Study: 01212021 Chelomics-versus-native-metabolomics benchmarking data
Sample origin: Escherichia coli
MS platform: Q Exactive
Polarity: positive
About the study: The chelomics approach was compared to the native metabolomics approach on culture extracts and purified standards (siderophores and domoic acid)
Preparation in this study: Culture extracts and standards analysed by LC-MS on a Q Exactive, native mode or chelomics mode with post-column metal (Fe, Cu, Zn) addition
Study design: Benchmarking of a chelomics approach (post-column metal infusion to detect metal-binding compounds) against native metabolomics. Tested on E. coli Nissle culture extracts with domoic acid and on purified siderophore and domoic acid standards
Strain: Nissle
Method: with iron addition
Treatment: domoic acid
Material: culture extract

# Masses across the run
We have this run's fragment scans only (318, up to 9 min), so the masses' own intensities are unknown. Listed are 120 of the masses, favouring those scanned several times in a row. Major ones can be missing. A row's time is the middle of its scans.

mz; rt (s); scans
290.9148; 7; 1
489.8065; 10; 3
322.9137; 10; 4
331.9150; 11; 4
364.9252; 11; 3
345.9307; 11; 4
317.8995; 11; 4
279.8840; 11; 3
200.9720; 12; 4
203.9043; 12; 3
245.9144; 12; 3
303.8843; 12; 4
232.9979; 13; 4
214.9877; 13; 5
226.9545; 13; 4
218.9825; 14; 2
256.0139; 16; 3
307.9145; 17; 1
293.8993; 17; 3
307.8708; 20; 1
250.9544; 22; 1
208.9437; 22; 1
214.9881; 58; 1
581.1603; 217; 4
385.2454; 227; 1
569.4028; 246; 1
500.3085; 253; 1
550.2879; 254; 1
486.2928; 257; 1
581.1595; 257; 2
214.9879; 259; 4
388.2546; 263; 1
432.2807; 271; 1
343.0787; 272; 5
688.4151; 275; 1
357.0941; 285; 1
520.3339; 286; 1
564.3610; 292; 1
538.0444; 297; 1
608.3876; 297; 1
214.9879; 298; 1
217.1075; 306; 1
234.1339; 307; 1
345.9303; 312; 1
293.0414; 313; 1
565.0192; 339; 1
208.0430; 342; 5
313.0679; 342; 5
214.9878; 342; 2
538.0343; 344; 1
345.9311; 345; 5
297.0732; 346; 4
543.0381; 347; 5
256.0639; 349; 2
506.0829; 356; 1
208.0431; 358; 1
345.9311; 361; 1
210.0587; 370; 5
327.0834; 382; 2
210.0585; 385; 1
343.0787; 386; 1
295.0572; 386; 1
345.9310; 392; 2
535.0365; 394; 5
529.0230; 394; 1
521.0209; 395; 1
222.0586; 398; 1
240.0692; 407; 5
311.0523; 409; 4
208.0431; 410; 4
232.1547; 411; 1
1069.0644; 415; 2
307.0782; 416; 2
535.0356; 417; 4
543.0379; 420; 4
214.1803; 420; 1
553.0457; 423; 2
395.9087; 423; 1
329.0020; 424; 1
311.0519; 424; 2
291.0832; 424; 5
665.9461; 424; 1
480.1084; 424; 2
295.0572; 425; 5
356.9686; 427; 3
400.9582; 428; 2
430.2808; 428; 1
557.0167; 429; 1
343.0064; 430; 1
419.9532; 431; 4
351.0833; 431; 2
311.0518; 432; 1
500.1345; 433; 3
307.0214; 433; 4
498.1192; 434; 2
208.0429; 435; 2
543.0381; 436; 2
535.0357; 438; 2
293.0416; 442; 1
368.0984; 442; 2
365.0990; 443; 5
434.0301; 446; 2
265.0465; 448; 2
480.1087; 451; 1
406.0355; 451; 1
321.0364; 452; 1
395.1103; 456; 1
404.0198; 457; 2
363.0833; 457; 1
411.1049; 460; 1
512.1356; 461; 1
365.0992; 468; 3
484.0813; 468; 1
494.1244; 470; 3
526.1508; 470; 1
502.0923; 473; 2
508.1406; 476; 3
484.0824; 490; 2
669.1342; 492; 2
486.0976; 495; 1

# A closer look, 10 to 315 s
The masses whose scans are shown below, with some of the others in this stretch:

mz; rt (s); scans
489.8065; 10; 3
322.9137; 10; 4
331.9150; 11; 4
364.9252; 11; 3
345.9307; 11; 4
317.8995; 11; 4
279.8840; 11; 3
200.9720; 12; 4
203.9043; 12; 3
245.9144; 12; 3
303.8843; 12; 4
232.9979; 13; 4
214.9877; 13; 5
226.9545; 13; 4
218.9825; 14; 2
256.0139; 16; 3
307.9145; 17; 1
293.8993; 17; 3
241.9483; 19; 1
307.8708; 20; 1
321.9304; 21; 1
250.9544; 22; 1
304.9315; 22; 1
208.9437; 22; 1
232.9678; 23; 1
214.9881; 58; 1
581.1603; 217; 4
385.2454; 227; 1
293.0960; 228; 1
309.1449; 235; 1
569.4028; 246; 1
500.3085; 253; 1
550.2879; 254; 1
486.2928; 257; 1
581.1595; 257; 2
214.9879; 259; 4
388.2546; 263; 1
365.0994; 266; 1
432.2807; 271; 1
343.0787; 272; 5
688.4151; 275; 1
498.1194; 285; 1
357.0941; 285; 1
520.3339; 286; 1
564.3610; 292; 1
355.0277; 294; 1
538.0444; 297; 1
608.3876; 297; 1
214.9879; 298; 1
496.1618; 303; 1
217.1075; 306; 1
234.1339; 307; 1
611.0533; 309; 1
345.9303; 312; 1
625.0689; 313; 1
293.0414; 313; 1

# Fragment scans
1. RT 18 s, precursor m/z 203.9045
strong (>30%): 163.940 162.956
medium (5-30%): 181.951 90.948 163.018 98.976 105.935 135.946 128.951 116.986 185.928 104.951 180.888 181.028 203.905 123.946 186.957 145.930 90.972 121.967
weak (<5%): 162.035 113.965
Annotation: Likely inorganic or metal-containing ion. (p = 0.80)

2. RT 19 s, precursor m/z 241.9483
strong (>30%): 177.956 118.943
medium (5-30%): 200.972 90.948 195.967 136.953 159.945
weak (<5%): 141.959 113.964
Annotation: Likely inorganic or metal-containing ion. (p = 0.65)

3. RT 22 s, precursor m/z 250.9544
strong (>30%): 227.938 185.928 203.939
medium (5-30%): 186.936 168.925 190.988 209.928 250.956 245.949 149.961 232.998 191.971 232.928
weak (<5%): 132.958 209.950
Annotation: Likely inorganic or metal-containing ion. (p = 0.80)

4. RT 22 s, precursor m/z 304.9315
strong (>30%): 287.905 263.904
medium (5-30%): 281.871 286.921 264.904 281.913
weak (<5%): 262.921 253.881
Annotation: Likely inorganic or metal-containing ion. (p = 0.80)

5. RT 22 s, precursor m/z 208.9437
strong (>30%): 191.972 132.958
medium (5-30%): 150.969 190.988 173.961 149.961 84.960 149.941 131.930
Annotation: Likely inorganic or metal-containing ion. (p = 0.80)

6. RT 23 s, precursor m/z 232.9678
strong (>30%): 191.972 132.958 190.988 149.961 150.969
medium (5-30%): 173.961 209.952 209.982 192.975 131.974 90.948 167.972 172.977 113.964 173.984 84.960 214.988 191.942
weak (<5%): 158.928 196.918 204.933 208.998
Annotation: Likely inorganic or metal-containing ion. (p = 0.80)

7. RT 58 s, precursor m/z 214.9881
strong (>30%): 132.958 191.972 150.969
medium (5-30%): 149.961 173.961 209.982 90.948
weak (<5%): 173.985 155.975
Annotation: Likely inorganic or metal-containing ion. (p = 0.80)

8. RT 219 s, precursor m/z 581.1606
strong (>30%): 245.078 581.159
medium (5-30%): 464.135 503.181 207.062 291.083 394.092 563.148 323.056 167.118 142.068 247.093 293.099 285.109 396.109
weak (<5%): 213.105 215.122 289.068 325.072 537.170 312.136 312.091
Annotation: Candidate ion formulas, none certain: C29H29N2O9S+, score 0.14.

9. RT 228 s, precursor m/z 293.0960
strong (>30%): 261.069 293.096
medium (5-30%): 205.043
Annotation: Ion formula probably C14H17N2O3S+. (p = 0.78).
Chance of each structure for C14H16N2O3S [M+H]+: COC(=O)C(C)Sc1nccn1-c1cccc(OC)c1, p=25%; COC(=O)C(C)Sc1nccn1-c1ccc(OC)cc1, p=4%; something else, p=71%
Annotated peaks: m/z 205.043 C10H9N2OS+ (loss of C4H8O2); m/z 261.069 C13H13N2O2S+ (loss of CH4O); m/z 293.096 C14H17N2O3S+ (precursor)

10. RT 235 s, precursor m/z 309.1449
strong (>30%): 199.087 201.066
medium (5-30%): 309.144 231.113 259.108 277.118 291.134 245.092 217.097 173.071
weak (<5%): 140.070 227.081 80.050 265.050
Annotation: Likely formula C15H20N2O5 ([M+H]+, ion C15H21N2O5+). (p = 0.97).
Annotated peaks: m/z 140.070 C7H10NO2+; m/z 173.071 C10H9N2O+; m/z 199.087 C12H11N2O+; m/z 217.097 C12H13N2O2+ (loss of C3H8O3); m/z 231.113 C13H15N2O2+ (loss of C2H6O3); m/z 245.092 C13H13N2O3+; m/z 259.108 C14H15N2O3+; m/z 277.118 C14H17N2O4+ (loss of CH4O); m/z 291.134 C15H19N2O4+ (loss of H2O); m/z 309.144 C15H21N2O5+ (precursor)

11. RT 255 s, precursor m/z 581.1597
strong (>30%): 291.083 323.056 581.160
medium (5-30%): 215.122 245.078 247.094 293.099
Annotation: Possibly a dimer of the ion at 291.083. Candidate ion formulas, none certain: C29H29N2O9S+, score 0.20.

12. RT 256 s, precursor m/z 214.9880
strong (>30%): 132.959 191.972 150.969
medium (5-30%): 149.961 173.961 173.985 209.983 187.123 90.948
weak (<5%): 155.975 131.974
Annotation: Likely inorganic or metal-containing ion. (p = 0.80)

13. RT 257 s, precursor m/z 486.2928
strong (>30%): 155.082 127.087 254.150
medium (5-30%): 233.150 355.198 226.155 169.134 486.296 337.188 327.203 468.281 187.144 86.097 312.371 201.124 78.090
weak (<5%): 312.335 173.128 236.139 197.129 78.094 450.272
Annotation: Likely formula C22H39N5O7 ([M+H]+, ion C22H40N5O7+). (p = 0.77).
Annotated peaks: m/z 86.097 C5H12N+; m/z 127.087 C6H11N2O+; m/z 155.082 C7H11N2O2+; m/z 169.134 C9H17N2O+; m/z 173.128 C8H17N2O2+; m/z 187.144 C9H19N2O2+; m/z 197.129 C10H17N2O2+; m/z 201.124 C9H17N2O3+; m/z 226.155 C11H20N3O2+; m/z 233.150 C10H21N2O4+; m/z 236.139 C12H18N3O2+; m/z 254.150 C12H20N3O3+; m/z 327.203 C15H27N4O4+; m/z 337.188 C16H25N4O4+; m/z 355.198 C16H27N4O5+; m/z 468.281 C22H38N5O6+ (loss of H2O); m/z 486.296 C22H40N5O7+ (precursor)

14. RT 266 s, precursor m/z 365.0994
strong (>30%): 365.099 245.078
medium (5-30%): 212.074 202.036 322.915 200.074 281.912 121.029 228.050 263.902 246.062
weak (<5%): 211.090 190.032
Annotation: Ion formula probably C17H21N2O3S2+. This spectrum alone may not be enough to confirm it. (p = 0.57).
Annotated peaks: m/z 121.029 C7H5O2+; m/z 200.074 C9H14NO2S+; m/z 202.036 C8H12NOS2+; m/z 211.090 C10H15N2OS+; m/z 212.074 C10H14NO2S+; m/z 228.050 C10H14NOS2+; m/z 245.078 C10H17N2OS2+; m/z 246.062 C10H16NO2S2+; m/z 365.099 C17H21N2O3S2+ (precursor)

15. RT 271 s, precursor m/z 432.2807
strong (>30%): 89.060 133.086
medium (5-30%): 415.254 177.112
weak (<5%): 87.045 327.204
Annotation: [M+NH4]+ of C18H38O10, probably Nonaethylene glycol, OCCOCCOCCOCCOCCOCCOCCOCCOCCO. (p = 0.88). Class: Organooxygen compounds.
Chance of each structure for C18H38O10 [M+NH4]+: Nonaethylene glycol, OCCOCCOCCOCCOCCOCCOCCOCCOCCO, p=88%; something else, p=12%
Annotated peaks: m/z 87.045 C4H7O2+; m/z 89.060 C4H9O2+; m/z 133.086 C6H13O3+; m/z 177.112 C8H17O4+; m/z 415.254 C18H39O10+ (loss of NH3)

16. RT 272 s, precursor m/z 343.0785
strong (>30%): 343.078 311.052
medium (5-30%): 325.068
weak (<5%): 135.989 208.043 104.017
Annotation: Likely formula C14H18N2O4S2 ([M+H]+, ion C14H19N2O4S2+). (p = 0.74).
Annotated peaks: m/z 104.017 C3H6NOS+; m/z 135.989 C3H6NOS2+; m/z 208.043 C10H10NO2S+; m/z 311.052 C13H15N2O3S2+ (loss of CH4O); m/z 325.068 C14H17N2O3S2+ (loss of H2O); m/z 343.078 C14H19N2O4S2+ (precursor)

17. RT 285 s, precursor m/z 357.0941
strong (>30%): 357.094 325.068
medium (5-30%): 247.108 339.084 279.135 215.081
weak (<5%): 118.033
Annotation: Likely formula C15H20N2O4S2 ([M+H]+, ion C15H21N2O4S2+). (p = 0.70).
Chance of each structure for C15H20N2O4S2 [M+H]+: bisdethiobis(methylthio)gliotoxin, CSC1(CO)C(=O)N2C3C(=CC=CC3O)CC2(SC)C(=O)N1C, p=7%; COCCN1C(=S)N(c2ccccc2OC)C2CS(=O)(=O)CC21, p=4%; something else, p=89%
Annotated peaks: m/z 215.081 C12H11N2O2+; m/z 247.108 C13H15N2O3+; m/z 279.135 C14H19N2O4+ (loss of CH2S2); m/z 325.068 C14H17N2O3S2+ (loss of CH4O); m/z 339.084 C15H19N2O3S2+ (loss of H2O); m/z 357.094 C15H21N2O4S2+ (precursor)

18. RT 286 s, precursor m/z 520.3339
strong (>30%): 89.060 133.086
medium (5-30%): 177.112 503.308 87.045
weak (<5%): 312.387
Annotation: [M+NH4]+ of undecaethylene glycol (C22H46O12); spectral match. C(COCCOCCOCCOCCOCCOCCOCCOCCOCCO)OCCO.
Annotated peaks: m/z 87.045 C4H7O2+; m/z 89.060 C4H9O2+; m/z 133.086 C6H13O3+; m/z 177.112 C8H17O4+; m/z 503.308 C22H47O12+ (loss of NH3)

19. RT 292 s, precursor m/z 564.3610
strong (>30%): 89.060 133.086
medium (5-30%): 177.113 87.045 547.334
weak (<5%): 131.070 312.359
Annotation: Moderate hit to dodecaethylene glycol, OCCOCCOCCOCCOCCOCCOCCOCCOCCOCCOCCOCCO; C24H50O13 as [M+NH4]+. The formula is firmer than the structure.
Annotated peaks: m/z 87.045 C4H7O2+; m/z 89.060 C4H9O2+; m/z 131.070 C6H11O3+; m/z 133.086 C6H13O3+; m/z 177.113 C8H17O4+; m/z 547.334 C24H51O13+ (loss of NH3)

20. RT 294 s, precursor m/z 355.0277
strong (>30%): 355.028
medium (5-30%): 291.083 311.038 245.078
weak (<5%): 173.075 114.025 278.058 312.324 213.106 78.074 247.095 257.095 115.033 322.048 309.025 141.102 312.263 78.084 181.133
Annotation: Neutral losses: CO2 to 311.038. Candidate ion formulas, none certain: C10H15N2O8S2+, score 0.24.

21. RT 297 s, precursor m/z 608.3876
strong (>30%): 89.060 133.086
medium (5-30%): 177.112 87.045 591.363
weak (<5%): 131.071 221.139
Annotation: Level 3: C26H54O14 | [M+NH4]+ | HO-PEG13-OH or isomer | OCCOCCOCCOCCOCCOCCOCCOCCOCCOCCOCCOCCOCCO.
Annotated peaks: m/z 87.045 C4H7O2+; m/z 89.060 C4H9O2+; m/z 133.086 C6H13O3+; m/z 177.112 C8H17O4+; m/z 221.139 C10H21O5+

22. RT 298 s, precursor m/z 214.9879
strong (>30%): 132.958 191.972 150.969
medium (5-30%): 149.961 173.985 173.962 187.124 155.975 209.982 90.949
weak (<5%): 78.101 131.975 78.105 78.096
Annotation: Likely inorganic or metal-containing ion. (p = 0.80)

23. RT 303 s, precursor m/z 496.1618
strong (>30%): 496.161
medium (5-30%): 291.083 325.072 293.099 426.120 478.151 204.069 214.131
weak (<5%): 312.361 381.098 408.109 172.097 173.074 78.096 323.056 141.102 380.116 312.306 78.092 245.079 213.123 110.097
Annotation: Neutral losses: H2O to 478.151.

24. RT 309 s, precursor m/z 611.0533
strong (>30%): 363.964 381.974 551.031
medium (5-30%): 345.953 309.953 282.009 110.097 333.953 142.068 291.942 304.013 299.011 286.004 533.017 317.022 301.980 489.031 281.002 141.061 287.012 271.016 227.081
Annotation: Neutral losses: C2H4O2 to 551.031.

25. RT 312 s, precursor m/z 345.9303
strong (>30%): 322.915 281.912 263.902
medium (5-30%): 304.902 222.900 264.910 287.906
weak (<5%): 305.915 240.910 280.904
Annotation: Likely inorganic or metal-containing ion. (p = 0.80)

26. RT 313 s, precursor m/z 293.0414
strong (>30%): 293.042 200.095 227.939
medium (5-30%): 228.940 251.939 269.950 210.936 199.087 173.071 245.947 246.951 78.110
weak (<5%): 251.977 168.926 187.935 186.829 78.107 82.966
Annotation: Likely inorganic or metal-containing ion. (p = 0.65)

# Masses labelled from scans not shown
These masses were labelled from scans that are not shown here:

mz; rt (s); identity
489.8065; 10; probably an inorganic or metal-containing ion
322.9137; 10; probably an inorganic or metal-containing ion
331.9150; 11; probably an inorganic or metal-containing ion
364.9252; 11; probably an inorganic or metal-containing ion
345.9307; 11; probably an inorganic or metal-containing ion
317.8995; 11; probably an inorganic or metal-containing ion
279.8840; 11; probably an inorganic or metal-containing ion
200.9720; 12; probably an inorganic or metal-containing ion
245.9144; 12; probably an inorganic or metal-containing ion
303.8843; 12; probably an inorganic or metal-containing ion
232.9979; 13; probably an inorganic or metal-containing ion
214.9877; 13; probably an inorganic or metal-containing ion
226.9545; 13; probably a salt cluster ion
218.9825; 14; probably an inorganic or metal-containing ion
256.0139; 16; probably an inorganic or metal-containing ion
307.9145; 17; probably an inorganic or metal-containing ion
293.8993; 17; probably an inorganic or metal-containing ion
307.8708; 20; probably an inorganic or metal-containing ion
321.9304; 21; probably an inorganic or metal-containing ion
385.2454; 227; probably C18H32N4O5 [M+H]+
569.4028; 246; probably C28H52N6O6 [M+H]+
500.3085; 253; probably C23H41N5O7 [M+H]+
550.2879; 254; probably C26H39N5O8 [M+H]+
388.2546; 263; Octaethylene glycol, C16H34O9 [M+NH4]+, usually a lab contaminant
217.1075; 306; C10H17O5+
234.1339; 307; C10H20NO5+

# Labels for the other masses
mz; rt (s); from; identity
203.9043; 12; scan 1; probably an inorganic or metal-containing ion
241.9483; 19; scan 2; probably an inorganic or metal-containing ion
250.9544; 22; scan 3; probably an inorganic or metal-containing ion
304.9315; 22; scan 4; probably an inorganic or metal-containing ion
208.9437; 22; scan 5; probably an inorganic or metal-containing ion
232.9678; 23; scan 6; probably an inorganic or metal-containing ion
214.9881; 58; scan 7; probably an inorganic or metal-containing ion
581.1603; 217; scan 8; no label
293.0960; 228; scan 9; tentatively C14H17N2O3S+
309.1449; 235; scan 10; probably C15H20N2O5 [M+H]+
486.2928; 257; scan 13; probably C22H39N5O7 [M+H]+
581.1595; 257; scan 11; no label
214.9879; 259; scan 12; probably an inorganic or metal-containing ion
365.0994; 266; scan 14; tentatively C17H21N2O3S2+
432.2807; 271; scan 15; likely Nonaethylene glycol, C18H38O10 [M+NH4]+, usually a lab contaminant
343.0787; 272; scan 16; probably C14H18N2O4S2 [M+H]+
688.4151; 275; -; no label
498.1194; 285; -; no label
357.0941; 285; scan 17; probably C15H20N2O4S2 [M+H]+
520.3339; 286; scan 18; putatively undecaethylene glycol, C22H46O12 [M+NH4]+, usually a lab contaminant
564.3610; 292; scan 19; tentatively dodecaethylene glycol or an isomer, C24H50O13 [M+NH4]+, usually a lab contaminant
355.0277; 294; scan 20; no label
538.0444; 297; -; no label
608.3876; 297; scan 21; tentatively HO-PEG13-OH or an isomer, C26H54O14 [M+NH4]+, usually a lab contaminant
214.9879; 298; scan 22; probably an inorganic or metal-containing ion
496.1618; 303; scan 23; no label
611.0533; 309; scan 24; no label
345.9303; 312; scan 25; probably an inorganic or metal-containing ion
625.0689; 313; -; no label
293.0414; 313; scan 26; probably an inorganic or metal-containing ion